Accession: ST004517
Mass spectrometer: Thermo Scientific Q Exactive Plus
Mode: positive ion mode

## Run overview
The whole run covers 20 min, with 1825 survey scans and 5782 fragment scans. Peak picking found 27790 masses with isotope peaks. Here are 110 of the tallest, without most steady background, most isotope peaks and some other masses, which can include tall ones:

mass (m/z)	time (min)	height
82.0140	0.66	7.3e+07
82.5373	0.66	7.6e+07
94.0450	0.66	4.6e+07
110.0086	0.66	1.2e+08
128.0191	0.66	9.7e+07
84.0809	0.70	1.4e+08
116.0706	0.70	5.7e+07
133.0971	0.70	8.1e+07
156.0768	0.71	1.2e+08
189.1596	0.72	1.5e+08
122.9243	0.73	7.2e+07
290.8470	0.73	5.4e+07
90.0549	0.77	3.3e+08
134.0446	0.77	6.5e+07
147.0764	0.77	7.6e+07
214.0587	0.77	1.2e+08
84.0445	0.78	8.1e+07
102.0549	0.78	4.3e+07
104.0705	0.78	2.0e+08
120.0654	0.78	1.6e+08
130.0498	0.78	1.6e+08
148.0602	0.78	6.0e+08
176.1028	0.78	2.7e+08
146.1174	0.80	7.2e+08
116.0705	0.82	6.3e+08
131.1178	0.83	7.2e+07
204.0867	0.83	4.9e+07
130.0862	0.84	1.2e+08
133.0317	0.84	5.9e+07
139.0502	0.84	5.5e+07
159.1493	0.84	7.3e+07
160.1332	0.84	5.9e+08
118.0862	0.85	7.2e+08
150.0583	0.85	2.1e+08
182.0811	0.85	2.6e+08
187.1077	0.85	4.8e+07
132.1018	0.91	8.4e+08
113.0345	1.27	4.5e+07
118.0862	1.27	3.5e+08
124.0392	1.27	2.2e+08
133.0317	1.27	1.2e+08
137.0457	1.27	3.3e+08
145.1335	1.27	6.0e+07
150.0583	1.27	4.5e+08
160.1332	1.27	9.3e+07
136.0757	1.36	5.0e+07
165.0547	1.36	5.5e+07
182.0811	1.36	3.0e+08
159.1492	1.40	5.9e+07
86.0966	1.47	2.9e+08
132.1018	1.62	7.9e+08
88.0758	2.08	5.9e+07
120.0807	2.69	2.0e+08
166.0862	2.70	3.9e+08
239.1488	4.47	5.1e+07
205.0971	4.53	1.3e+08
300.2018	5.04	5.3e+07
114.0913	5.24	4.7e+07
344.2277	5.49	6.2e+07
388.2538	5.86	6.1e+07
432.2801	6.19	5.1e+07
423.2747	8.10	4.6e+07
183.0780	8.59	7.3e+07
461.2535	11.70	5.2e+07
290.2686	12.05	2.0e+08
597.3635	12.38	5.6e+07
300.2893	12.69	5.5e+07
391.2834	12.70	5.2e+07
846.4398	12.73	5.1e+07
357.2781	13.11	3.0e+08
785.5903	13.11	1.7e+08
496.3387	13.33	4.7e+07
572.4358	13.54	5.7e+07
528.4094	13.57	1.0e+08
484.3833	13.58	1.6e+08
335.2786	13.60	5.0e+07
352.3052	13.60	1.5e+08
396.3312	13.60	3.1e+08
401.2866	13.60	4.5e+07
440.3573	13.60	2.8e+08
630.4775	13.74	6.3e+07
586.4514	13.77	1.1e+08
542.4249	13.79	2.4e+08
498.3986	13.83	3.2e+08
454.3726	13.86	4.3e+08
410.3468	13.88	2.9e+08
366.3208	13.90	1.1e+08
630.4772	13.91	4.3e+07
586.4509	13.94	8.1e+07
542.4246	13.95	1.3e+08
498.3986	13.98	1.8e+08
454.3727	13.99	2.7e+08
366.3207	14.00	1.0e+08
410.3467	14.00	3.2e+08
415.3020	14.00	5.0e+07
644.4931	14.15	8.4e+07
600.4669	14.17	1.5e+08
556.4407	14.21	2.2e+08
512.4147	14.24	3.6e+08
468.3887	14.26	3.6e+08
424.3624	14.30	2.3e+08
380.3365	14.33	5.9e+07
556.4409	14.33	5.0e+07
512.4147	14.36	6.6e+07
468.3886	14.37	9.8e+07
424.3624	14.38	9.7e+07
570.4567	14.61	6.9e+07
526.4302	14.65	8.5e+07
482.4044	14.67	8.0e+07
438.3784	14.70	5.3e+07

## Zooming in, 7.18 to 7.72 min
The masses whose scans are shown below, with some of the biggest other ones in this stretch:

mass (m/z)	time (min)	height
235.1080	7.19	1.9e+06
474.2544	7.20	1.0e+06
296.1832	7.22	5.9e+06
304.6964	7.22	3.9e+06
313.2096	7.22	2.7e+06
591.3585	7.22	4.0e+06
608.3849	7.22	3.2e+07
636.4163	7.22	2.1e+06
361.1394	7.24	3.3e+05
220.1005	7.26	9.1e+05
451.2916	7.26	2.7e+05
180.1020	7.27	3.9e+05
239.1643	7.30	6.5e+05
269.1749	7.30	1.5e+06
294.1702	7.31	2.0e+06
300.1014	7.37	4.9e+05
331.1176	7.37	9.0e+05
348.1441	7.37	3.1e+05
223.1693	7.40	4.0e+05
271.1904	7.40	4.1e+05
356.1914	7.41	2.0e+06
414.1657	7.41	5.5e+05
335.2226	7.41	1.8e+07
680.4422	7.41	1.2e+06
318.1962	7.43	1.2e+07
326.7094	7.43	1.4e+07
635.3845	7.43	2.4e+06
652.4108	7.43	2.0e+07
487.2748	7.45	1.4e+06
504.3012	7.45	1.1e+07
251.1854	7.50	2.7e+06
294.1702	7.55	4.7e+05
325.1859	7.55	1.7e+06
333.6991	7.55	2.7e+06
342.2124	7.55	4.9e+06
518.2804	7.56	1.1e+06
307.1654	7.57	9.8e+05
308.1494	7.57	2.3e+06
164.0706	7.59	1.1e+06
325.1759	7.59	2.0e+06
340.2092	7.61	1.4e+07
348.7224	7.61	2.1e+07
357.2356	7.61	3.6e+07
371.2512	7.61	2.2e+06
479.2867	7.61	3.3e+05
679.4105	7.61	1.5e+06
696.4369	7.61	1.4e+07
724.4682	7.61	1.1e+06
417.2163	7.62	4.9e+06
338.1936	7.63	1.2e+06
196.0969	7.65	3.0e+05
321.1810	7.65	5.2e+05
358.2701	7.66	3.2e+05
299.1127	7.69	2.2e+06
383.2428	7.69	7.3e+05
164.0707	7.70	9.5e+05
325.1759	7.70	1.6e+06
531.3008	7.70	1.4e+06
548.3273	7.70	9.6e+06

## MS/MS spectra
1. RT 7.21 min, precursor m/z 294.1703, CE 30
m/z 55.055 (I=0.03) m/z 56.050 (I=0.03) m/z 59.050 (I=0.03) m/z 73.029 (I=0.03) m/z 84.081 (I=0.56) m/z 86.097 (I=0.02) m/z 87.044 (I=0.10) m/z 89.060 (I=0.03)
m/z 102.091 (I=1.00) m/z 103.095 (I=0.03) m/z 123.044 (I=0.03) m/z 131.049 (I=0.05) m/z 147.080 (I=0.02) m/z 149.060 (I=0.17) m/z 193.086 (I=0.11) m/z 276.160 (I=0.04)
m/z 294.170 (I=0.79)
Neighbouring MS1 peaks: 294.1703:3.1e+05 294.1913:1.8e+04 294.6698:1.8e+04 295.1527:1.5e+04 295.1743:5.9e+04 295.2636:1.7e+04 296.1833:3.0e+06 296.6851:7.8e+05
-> The ion is C16H24NO4+.
Fragment ions: 294.170: precursor | 276.160: C16H22NO3+ (H2O lost) | 193.086: C11H13O3+ | 149.060: C9H9O2+ | 131.049: C9H7O+ | 102.091: C5H12NO+ | 87.044: C4H7O2+ | 84.081: C5H10N+

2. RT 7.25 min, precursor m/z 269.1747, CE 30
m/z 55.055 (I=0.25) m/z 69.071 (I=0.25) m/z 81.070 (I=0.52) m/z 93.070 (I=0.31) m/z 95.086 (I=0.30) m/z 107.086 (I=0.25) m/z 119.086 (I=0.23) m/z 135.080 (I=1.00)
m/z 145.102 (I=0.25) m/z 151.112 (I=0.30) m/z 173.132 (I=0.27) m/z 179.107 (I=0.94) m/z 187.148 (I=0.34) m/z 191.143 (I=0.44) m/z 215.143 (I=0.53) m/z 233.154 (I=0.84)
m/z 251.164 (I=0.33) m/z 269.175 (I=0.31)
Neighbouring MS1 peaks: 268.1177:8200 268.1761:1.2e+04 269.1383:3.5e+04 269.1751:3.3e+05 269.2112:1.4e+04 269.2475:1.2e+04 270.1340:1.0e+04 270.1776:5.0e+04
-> Mass differences fit H2O to 251.164, 2 H2O to 233.154, 3 H2O to 215.143. Small ions: 151.112 C10H15O+, 135.080 C9H11O+, 119.086 C9H11+, 107.086 C8H11+, 95.086 C7H11+, 93.070 C7H9+, 81.070 C6H9+, 69.071 C5H9+.

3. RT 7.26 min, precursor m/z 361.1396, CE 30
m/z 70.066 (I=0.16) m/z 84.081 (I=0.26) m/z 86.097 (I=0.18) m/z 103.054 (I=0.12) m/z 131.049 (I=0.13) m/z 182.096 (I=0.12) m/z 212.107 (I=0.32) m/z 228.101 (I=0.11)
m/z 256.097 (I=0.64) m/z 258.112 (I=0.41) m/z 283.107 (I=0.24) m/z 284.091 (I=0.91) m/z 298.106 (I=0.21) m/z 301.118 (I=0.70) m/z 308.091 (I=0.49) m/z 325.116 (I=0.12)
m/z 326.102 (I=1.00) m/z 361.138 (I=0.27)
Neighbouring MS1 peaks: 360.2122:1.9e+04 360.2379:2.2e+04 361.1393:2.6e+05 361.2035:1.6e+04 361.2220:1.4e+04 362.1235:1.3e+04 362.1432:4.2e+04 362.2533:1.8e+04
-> Mass differences fit H2O + NH3 to 326.102, C2H4O2 to 301.118. Tentative formulas, best first: C18H21N2O6+, score 0.74. Top candidate: [M+H]+ of C18H20N2O6. Under C18H21N2O6+: assigned product ions: 326.102 C18H16NO5+, 308.091 C18H14NO4+, 301.118 C16H17N2O4+, 298.106 C17H16NO4+, 284.091 C16H14NO4+, 283.107 C16H15N2O3+, 258.112 C15H16NO3+, 256.097 C15H14NO3+, 228.101 C14H14NO2+, 212.107 C14H14NO+, 182.096 C13H12N+, 131.049 C9H7O+, 103.054 C8H7+, 86.097 C5H12N+, 84.081 C5H10N+, 70.066 C4H8N+.

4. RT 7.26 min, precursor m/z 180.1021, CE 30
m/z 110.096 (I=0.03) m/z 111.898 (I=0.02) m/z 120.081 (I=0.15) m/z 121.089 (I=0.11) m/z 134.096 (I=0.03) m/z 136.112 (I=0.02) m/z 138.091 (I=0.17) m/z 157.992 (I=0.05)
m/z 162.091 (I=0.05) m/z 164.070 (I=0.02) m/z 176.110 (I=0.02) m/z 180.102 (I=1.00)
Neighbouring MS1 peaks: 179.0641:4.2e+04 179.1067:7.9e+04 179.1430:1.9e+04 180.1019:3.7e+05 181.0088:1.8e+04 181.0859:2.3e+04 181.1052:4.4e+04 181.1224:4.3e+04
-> The ion is C10H14NO2+. May be an in-source fragment.
Fragment ions: 180.102: precursor | 164.070: C9H10NO2+ (CH4 lost) | 162.091: C10H12NO+ (H2O lost) | 138.091: C8H12NO+ (C2H2O lost) | 136.112: C9H14N+ (CO2 lost) | 134.096: C9H12N+ (CH2O2 lost) | 121.089: C8H11N+• | 120.081: C8H10N+ (C2H4O2 lost) | 110.096: C7H12N+ (C3H2O2 lost)

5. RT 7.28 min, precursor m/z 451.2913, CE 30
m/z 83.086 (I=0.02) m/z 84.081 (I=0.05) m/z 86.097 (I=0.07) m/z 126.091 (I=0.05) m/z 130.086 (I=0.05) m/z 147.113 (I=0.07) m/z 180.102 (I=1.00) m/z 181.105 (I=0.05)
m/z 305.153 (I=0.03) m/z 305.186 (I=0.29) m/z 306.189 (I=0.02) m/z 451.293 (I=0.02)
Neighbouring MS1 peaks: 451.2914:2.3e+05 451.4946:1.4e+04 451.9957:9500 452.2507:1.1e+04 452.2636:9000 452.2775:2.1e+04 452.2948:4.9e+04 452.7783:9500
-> Tentative formulas, best first: C23H39N4O5+, score 0.65. Top candidate: [M+H]+ of C23H38N4O5. Under C23H39N4O5+: fragments: 305.186 C17H25N2O3+, 180.102 C10H14NO2+, 147.113 C6H15N2O2+, 130.086 C6H12NO2+, 126.091 C7H12NO+, 86.097 C5H12N+, 84.081 C5H10N+.

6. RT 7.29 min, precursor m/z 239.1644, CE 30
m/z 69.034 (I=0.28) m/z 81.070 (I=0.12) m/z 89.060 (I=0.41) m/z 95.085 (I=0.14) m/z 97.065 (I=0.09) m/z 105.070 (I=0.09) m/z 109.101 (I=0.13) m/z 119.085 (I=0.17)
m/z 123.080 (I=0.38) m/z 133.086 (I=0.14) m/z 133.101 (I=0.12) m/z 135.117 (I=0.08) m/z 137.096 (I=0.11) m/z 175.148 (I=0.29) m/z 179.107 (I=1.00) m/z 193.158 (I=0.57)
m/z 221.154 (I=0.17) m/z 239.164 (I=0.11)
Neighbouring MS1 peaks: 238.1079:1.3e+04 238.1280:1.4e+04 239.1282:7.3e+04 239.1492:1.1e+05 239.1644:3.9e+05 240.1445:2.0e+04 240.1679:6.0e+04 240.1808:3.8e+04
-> Ion C14H23O3+, likely [M+H]+ of C14H22O3; structure open.
Fragment ions: 239.164: precursor | 221.154: C14H21O2+ (H2O lost) | 193.158: C13H21O+ (CH2O2 lost) | 179.107: C11H15O2+ (C3H8O lost) | 175.148: C13H19+ (CH2O2 + H2O lost) | 137.096: C9H13O+ | 135.117: C10H15+ | 123.080: C8H11O+ | 119.085: C9H11+ | 109.101: C8H13+ | 105.070: C8H9+ | 97.065: C6H9O+ | 95.085: C7H11+ | 81.070: C6H9+ | 69.034: C4H5O+

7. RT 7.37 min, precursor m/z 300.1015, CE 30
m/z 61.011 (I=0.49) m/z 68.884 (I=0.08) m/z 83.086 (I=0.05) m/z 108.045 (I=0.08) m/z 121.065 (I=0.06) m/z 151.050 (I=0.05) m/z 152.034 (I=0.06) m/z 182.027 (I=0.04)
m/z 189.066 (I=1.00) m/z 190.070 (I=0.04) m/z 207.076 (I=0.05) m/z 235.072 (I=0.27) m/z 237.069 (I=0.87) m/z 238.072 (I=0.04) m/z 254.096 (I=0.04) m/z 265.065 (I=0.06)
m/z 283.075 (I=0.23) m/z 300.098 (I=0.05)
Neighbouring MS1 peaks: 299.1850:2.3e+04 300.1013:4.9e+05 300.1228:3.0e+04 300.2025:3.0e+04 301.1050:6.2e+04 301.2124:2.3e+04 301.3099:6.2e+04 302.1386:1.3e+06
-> The ion is C12H18N3O4S+. Class: Carboxylic acids and derivatives.
Fragment ions: 300.098: precursor | 283.075: C12H15N2O4S+ (NH3 lost) | 265.065: C12H13N2O3S+ (H2O + NH3 lost) | 237.069: C11H13N2O2S+ (CH5NO2 lost) | 235.072: C11H11N2O4+ | 207.076: C10H11N2O3+ (C2H7NOS lost) | 189.066: C10H9N2O2+ | 182.027: C8H8NO2S+ | 152.034: C7H6NO3+ | 151.050: C7H7N2O2+ | 121.065: C8H9O+ | 108.045: C6H6NO+ | 83.086: C6H11+ | 61.011: C2H5S+

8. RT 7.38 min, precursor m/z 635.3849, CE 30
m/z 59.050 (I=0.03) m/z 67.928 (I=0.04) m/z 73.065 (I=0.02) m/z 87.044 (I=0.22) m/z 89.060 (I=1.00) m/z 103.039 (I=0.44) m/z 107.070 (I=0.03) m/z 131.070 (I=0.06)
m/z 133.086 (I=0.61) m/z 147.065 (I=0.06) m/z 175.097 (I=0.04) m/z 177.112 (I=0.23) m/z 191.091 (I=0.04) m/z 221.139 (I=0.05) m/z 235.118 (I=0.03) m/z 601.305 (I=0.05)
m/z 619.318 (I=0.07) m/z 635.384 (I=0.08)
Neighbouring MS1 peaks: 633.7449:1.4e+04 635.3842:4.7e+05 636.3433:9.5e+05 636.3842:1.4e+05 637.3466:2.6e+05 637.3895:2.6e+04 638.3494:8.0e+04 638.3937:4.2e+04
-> The ion is C28H59O15+. Class: Organooxygen compounds.
Fragment ions: 635.384: precursor | 221.139: C10H21O5+ | 177.112: C8H17O4+ | 147.065: C6H11O4+ | 131.070: C6H11O3+ | 103.039: C4H7O3+ | 89.060: C4H9O2+ | 87.044: C4H7O2+

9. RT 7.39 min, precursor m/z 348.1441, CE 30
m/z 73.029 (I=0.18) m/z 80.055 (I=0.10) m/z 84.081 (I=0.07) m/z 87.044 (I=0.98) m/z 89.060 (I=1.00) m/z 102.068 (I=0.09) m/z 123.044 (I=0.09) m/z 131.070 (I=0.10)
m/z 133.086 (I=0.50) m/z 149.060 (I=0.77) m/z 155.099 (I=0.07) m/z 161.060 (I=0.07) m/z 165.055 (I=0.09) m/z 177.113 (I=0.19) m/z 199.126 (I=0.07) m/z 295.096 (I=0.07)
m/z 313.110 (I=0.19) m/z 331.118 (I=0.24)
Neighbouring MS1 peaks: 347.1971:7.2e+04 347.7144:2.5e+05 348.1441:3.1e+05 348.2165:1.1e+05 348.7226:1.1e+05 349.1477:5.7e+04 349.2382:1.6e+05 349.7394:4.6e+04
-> Ion C18H22NO6+, likely [M+NH4]+ of C18H18O6; structure open.
Candidates for C18H18O6 [M+NH4]+, with the chance of each: 8% 3,4-bis[(3,4-dihydroxyphenyl)methyl]oxolan-2-one, O=C1OCC(Cc2ccc(O)c(O)c2)C1Cc1ccc(O)c(O)c1 | 6% O=C1OCC(Cc2ccc(O)c(O)c2)C1Cc1cc(O)cc(O)c1 (in silico) | 86% other
Fragment ions: 331.118: C18H19O6+ (NH3 lost) | 295.096: C18H15O4+ (2 H2O + NH3 lost) | 177.113: C8H17O4+ | 165.055: C9H9O3+ | 161.060: C10H9O2+ | 149.060: C9H9O2+ | 131.070: C6H11O3+ | 123.044: C7H7O2+ | 89.060: C4H9O2+ | 87.044: C4H7O2+ | 73.029: C3H5O2+

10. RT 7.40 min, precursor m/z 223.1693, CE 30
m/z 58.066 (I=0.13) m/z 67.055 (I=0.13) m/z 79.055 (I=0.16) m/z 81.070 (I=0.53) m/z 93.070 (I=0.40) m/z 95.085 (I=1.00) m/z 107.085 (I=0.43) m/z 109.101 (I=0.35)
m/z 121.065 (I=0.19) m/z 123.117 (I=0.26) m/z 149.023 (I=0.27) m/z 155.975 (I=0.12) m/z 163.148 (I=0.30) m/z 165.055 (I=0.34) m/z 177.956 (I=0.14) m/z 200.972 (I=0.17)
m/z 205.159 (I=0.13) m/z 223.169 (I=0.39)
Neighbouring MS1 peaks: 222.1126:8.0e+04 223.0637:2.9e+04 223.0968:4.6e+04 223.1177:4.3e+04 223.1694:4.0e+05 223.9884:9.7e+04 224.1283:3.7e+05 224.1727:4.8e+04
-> The ion is C14H23O2+.
Fragment ions: 223.169: precursor | 205.159: C14H21O+ (H2O lost) | 163.148: C12H19+ (C2H4O2 lost) | 123.117: C9H15+ | 121.065: C8H9O+ | 109.101: C8H13+ | 107.085: C8H11+ | 95.085: C7H11+ | 93.070: C7H9+ | 81.070: C6H9+ | 79.055: C6H7+ | 67.055: C5H7+

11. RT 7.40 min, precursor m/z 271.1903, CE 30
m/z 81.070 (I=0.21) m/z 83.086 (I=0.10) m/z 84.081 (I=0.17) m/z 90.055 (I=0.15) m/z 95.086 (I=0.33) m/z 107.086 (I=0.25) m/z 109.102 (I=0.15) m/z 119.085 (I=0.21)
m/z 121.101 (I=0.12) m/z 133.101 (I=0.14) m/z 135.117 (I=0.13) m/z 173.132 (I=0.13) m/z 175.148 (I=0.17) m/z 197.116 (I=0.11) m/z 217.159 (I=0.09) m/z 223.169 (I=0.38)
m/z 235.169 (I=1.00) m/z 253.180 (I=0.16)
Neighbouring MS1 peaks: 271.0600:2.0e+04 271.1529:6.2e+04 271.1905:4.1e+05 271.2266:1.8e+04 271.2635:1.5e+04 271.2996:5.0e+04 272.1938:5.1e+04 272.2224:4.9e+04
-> Ion C15H27O4+; neutral C15H26O4, RDBE 3; structure open.
Fragment ions: 253.180: C15H25O3+ (H2O lost) | 235.169: C15H23O2+ (2 H2O lost) | 223.169: C14H23O2+ (CH4O2 lost) | 217.159: C15H21O+ (3 H2O lost) | 175.148: C13H19+ | 173.132: C13H17+ | 135.117: C10H15+ | 121.101: C9H13+ | 119.085: C9H11+ | 109.102: C8H13+ | 107.086: C8H11+ | 95.086: C7H11+ | 83.086: C6H11+ | 81.070: C6H9+

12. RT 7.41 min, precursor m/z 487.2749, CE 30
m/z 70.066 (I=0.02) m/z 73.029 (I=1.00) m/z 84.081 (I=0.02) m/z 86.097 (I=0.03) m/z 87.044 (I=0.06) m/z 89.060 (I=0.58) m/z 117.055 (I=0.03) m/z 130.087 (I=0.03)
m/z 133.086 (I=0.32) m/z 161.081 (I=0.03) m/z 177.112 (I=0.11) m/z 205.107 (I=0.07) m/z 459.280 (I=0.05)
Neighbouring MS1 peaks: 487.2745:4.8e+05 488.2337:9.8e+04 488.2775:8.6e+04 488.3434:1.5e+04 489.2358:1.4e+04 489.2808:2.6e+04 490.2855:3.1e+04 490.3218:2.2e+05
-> Ion formula probably C21H43O12+.
Fragment ions: 459.280: C20H43O11+ (CO lost) | 205.107: C9H17O5+ | 177.112: C8H17O4+ | 89.060: C4H9O2+ | 87.044: C4H7O2+ | 73.029: C3H5O2+

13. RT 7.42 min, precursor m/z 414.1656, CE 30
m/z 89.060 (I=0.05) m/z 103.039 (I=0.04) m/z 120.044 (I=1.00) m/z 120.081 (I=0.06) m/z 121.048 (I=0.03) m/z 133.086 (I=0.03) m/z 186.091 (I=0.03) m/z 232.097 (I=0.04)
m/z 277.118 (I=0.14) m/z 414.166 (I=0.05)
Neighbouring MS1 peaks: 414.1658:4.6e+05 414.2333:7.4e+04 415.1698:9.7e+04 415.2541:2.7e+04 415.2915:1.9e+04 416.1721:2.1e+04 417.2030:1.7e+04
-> Formula C21H23N3O6 ([M+H]+), rings plus double bonds: 12. No structure assigned.
Fragment ions: 414.166: precursor | 277.118: C14H17N2O4+ | 120.081: C8H10N+ | 120.044: C7H6NO+

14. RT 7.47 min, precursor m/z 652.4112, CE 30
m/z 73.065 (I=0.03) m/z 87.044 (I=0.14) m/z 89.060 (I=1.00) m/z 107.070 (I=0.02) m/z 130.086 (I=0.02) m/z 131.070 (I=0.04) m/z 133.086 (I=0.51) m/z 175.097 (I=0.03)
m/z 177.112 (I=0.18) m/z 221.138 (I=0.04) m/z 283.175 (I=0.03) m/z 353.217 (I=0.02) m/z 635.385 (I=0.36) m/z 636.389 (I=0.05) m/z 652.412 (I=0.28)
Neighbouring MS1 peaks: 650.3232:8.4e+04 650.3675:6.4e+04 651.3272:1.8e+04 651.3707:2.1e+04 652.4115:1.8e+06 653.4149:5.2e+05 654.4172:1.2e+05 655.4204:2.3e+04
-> Level 3: C28H58O15 | [M+NH4]+ | HO-PEG14-OH or isomer | OCCOCCOCCOCCOCCOCCOCCOCCOCCOCCOCCOCCOCCOCCO.
Fragment ions: 652.412: precursor | 635.385: C28H59O15+ (NH3 lost) | 353.217: C16H33O8+ | 221.138: C10H21O5+ | 177.112: C8H17O4+ | 175.097: C8H15O4+ | 131.070: C6H11O3+ | 89.060: C4H9O2+ | 87.044: C4H7O2+ | 73.065: C4H9O+

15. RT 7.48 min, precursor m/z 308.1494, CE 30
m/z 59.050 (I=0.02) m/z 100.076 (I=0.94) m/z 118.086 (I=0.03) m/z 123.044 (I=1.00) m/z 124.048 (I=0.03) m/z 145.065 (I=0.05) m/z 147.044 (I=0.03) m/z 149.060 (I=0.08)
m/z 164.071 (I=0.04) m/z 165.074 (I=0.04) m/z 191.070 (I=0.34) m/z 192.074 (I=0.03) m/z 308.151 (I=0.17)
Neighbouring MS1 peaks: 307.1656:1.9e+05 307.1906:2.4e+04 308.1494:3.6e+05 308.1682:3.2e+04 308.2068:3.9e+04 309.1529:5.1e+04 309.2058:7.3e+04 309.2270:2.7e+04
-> The ion is C16H22NO5+.
Fragment ions: 308.151: precursor | 191.070: C11H11O3+ | 164.071: C9H10NO2+ | 149.060: C9H9O2+ | 145.065: C10H9O+ | 123.044: C7H7O2+ | 100.076: C5H10NO+

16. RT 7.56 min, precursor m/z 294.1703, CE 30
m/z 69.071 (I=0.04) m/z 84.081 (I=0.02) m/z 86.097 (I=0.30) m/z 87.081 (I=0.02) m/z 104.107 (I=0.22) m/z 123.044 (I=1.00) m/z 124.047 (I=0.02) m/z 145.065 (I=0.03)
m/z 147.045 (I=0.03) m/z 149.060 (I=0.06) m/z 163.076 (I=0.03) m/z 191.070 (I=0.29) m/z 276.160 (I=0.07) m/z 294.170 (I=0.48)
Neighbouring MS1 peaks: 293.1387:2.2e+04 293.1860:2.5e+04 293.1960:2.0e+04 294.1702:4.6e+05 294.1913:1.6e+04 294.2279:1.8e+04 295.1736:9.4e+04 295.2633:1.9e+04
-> The ion is C16H24NO4+. Class: Phenols.
Fragment ions: 294.170: precursor | 276.160: C16H22NO3+ (H2O lost) | 191.070: C11H11O3+ | 149.060: C9H9O2+ | 123.044: C7H7O2+ | 104.107: C5H14NO+ | 86.097: C5H12N+

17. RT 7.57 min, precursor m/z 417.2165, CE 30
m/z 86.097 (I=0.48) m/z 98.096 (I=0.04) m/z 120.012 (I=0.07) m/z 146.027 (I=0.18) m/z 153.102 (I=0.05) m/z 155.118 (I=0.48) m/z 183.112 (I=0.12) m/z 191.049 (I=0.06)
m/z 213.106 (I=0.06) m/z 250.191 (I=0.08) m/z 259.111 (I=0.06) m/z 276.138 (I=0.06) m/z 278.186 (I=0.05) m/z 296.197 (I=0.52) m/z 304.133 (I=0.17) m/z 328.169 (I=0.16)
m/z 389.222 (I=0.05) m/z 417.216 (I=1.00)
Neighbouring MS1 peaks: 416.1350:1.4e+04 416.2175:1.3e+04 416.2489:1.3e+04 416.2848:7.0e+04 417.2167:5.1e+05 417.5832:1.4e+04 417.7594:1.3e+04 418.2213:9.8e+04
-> The ion is C18H33N4O5S+.
Fragment ions: 417.216: precursor | 389.222: C17H33N4O4S+ (CO lost) | 328.169: C15H26N3O3S+ (C3H7NO2 lost) | 304.133: C12H22N3O4S+ | 296.197: C15H26N3O3+ | 278.186: C15H24N3O2+ | 276.138: C11H22N3O3S+ | 259.111: C11H19N2O3S+ | 250.191: C14H24N3O+ | 213.106: C10H17N2OS+ | 183.112: C9H15N2O2+ | 155.118: C8H15N2O+ | 153.102: C8H13N2O+ | 146.027: C5H8NO2S+ | 120.012: C3H6NO2S+ | 98.096: C6H12N+ | 86.097: C5H12N+

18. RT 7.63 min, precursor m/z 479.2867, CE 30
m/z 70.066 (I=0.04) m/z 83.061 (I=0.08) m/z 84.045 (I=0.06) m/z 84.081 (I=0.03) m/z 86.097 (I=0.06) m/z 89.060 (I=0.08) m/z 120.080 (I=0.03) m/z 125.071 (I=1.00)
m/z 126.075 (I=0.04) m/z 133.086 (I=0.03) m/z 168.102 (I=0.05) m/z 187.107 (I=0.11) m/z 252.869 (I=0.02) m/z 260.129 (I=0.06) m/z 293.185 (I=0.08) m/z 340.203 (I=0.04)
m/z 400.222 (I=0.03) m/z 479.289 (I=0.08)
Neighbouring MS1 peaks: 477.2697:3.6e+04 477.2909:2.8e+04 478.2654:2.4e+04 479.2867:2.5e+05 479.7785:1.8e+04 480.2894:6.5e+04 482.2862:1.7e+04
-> Small ions: 125.071 C6H9N2O+, 89.060 C4H9O2+, 86.097 C5H12N+, 84.045 C4H6NO+, 83.061 C4H7N2+. Tentative formulas, best first: C24H39N4O6+, score 0.23.

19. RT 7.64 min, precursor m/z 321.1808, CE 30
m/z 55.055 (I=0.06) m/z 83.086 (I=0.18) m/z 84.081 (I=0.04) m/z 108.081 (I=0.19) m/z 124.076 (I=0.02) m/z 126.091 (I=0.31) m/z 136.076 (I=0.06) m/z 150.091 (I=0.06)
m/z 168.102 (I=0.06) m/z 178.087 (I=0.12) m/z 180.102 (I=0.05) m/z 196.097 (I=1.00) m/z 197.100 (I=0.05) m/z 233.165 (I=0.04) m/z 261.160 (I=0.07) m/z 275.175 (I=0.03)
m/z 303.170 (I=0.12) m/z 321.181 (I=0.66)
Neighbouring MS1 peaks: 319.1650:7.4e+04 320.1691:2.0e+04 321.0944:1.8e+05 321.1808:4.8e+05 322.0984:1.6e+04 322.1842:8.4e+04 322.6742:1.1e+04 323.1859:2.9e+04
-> Ion formula probably C17H25N2O4+.
Fragment ions: 321.181: precursor | 303.170: C17H23N2O3+ (H2O lost) | 261.160: C15H21N2O2+ (C2H4O2 lost) | 196.097: C10H14NO3+ | 180.102: C10H14NO2+ | 178.087: C10H12NO2+ | 168.102: C9H14NO2+ | 150.091: C9H12NO+ | 136.076: C8H10NO+ | 126.091: C7H12NO+ | 108.081: C7H10N+ | 84.081: C5H10N+ | 83.086: C6H11+ | 55.055: C4H7+

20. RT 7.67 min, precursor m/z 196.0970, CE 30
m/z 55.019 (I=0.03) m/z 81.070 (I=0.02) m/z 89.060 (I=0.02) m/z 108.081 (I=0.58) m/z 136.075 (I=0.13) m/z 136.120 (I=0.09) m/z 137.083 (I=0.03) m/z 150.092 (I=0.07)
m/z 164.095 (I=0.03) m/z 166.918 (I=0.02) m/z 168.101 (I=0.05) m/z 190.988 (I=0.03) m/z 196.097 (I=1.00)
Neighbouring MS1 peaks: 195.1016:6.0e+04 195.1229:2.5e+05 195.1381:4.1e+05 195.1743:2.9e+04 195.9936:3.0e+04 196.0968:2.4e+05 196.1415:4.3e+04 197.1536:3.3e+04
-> Comes out with scan 19, which has this ion among its fragments, so it may be a piece broken off in the ion source. From this scan alone: The ion is C10H14NO3+.
Fragment ions: 196.097: precursor | 168.101: C9H14NO2+ (CO lost) | 150.092: C9H12NO+ (CH2O2 lost) | 136.075: C8H10NO+ (C2H4O2 lost) | 108.081: C7H10N+ (C3H4O3 lost) | 81.070: C6H9+ | 55.019: C3H3O+

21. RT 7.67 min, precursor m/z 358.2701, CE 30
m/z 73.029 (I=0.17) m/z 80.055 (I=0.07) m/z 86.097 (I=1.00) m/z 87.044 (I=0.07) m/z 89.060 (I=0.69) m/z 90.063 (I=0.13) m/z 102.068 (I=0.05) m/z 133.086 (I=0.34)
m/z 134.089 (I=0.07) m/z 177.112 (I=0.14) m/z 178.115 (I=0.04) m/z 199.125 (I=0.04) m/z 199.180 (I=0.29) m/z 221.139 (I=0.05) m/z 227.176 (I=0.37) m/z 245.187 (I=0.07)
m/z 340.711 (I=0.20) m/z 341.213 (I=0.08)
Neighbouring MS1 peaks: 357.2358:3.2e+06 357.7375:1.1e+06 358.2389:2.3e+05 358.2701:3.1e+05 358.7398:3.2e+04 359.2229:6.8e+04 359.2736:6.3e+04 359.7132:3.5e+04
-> Ion C18H36N3O4+, likely [M+H]+ of C18H35N3O4; structure open.
Fragment ions: 245.187: C12H25N2O3+ | 227.176: C12H23N2O2+ | 199.180: C11H23N2O+ | 87.044: C4H7O2+ | 86.097: C5H12N+ | 73.029: C3H5O2+

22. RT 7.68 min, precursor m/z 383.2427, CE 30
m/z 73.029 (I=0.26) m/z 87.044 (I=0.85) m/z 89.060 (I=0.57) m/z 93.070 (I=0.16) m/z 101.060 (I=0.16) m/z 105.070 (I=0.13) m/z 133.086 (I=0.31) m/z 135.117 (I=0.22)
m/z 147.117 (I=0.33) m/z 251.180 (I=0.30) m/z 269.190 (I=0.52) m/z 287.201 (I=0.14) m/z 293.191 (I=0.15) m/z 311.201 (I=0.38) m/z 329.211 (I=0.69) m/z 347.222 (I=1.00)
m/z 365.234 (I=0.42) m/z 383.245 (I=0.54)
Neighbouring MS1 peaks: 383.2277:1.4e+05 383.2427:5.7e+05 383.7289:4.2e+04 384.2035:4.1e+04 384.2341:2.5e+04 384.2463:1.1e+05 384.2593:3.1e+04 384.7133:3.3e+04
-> The ion is C21H35O6+.
Fragment ions: 383.245: precursor | 365.234: C21H33O5+ (H2O lost) | 347.222: C21H31O4+ (2 H2O lost) | 329.211: C21H29O3+ (3 H2O lost) | 311.201: C21H27O2+ | 293.191: C21H25O+ | 287.201: C19H27O2+ | 269.190: C19H25O+ | 251.180: C19H23+ | 147.117: C11H15+ | 135.117: C10H15+ | 105.070: C8H9+ | 101.060: C5H9O2+ | 93.070: C7H9+ | 87.044: C4H7O2+ | 73.029: C3H5O2+

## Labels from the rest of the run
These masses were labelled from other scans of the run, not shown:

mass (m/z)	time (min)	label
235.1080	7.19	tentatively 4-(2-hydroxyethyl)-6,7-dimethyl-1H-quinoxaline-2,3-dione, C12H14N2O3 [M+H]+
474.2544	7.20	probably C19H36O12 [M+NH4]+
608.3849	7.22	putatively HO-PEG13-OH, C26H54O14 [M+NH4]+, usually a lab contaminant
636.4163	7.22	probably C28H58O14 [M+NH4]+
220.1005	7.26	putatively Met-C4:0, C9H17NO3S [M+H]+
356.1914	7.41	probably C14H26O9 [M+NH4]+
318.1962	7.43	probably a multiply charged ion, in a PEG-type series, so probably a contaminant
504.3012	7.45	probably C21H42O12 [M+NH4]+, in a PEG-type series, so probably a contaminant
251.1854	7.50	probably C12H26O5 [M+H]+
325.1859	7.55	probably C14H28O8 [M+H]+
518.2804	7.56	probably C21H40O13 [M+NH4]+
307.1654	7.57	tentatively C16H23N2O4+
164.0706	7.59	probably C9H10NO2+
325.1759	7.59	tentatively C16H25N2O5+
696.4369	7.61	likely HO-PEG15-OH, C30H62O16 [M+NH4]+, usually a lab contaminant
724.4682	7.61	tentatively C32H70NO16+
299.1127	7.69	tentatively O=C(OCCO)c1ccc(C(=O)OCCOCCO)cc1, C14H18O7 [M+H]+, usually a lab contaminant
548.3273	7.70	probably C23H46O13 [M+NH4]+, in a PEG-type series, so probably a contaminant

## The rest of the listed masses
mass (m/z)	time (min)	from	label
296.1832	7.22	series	likely a PEG-type polymer or detergent, in a series with steps of C2H4O
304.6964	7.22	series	likely a PEG-type polymer or detergent, in a series with steps of C2H4O
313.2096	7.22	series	likely a PEG-type polymer or detergent, in a series with steps of C2H4O
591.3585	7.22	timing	probably [M+H]+ of the molecule that gives 608.3849 (putatively HO-PEG13-OH), usually a lab contaminant
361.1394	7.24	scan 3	unlabelled
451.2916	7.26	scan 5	unlabelled
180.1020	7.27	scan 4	C10H14NO2+
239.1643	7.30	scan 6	probably C14H22O3 [M+H]+
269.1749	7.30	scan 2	unlabelled
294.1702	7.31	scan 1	C16H24NO4+
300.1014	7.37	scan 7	C12H18N3O4S+
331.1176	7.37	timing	probably [M+H]+ of the molecule that gives 348.1441 (C18H18O6)
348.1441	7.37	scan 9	probably C18H18O6 [M+NH4]+
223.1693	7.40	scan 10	C14H23O2+
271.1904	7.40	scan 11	C15H27O4+
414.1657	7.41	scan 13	probably C21H23N3O6 [M+H]+
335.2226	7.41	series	likely a PEG-type polymer or detergent, in a series with steps of C2H4O
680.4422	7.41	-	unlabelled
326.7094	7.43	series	likely a PEG-type polymer or detergent, in a series with steps of C2H4O
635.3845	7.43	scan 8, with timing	probably [M+H]+ of the molecule that gives 652.4108 (tentatively HO-PEG14-OH or an isomer), usually a lab contaminant
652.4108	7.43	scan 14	tentatively HO-PEG14-OH or an isomer, C28H58O15 [M+NH4]+, usually a lab contaminant
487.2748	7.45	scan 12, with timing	probably [M+H]+ of the molecule that gives 504.3012 (C21H42O12), in a PEG-type series, so probably a contaminant
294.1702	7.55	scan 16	C16H24NO4+
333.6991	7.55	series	likely a PEG-type polymer or detergent, in a series with steps of C2H4O
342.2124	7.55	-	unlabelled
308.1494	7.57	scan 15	C16H22NO5+
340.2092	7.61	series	likely a PEG-type polymer or detergent, in a series with steps of C2H4O
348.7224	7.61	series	likely a PEG-type polymer or detergent, in a series with steps of C2H4O
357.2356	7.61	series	likely a PEG-type polymer or detergent, in a series with steps of C2H4O
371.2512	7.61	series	likely a PEG-type polymer or detergent, in a series with steps of C2H4O
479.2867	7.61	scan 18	unlabelled
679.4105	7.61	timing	probably [M+H]+ of the molecule that gives 696.4369 (likely HO-PEG15-OH), usually a lab contaminant
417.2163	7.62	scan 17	C18H33N4O5S+
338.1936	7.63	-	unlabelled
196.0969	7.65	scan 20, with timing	C10H14NO3+, probably an in-source fragment of the molecule that gives 321.1810 (tentatively C17H25N2O4+)
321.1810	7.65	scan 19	tentatively C17H25N2O4+
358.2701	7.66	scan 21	probably C18H35N3O4 [M+H]+
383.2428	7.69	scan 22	C21H35O6+
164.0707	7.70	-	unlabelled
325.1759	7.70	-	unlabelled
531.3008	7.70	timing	probably [M+H]+ of the molecule that gives 548.3273 (C23H46O13), in a PEG-type series, so probably a contaminant

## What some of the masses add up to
- At 7.22 min, 2 masses probably come from one molecule, putatively HO-PEG13-OH (C26H54O14), usually a lab contaminant: 608.3849 [M+NH4]+ and 591.3585 [M+H]+.
- At 7.37 min, 2 masses probably come from one molecule, C18H18O6: 348.1441 [M+NH4]+ and 331.1176 [M+H]+.
- At 7.43 min, 2 masses probably come from one molecule, tentatively HO-PEG14-OH or an isomer (C28H58O15), usually a lab contaminant: 652.4108 [M+NH4]+ and 635.3845 [M+H]+.
- At 7.45 min, 2 masses probably come from one molecule, C21H42O12, in a PEG-type series, so probably a contaminant: 504.3012 [M+NH4]+ and 487.2748 [M+H]+.
- At 7.61 min, 2 masses probably come from one molecule, likely HO-PEG15-OH (C30H62O16), usually a lab contaminant: 696.4369 [M+NH4]+ and 679.4105 [M+H]+.
- At 7.70 min, 2 masses probably come from one molecule, C23H46O13, in a PEG-type series, so probably a contaminant: 548.3273 [M+NH4]+ and 531.3008 [M+H]+.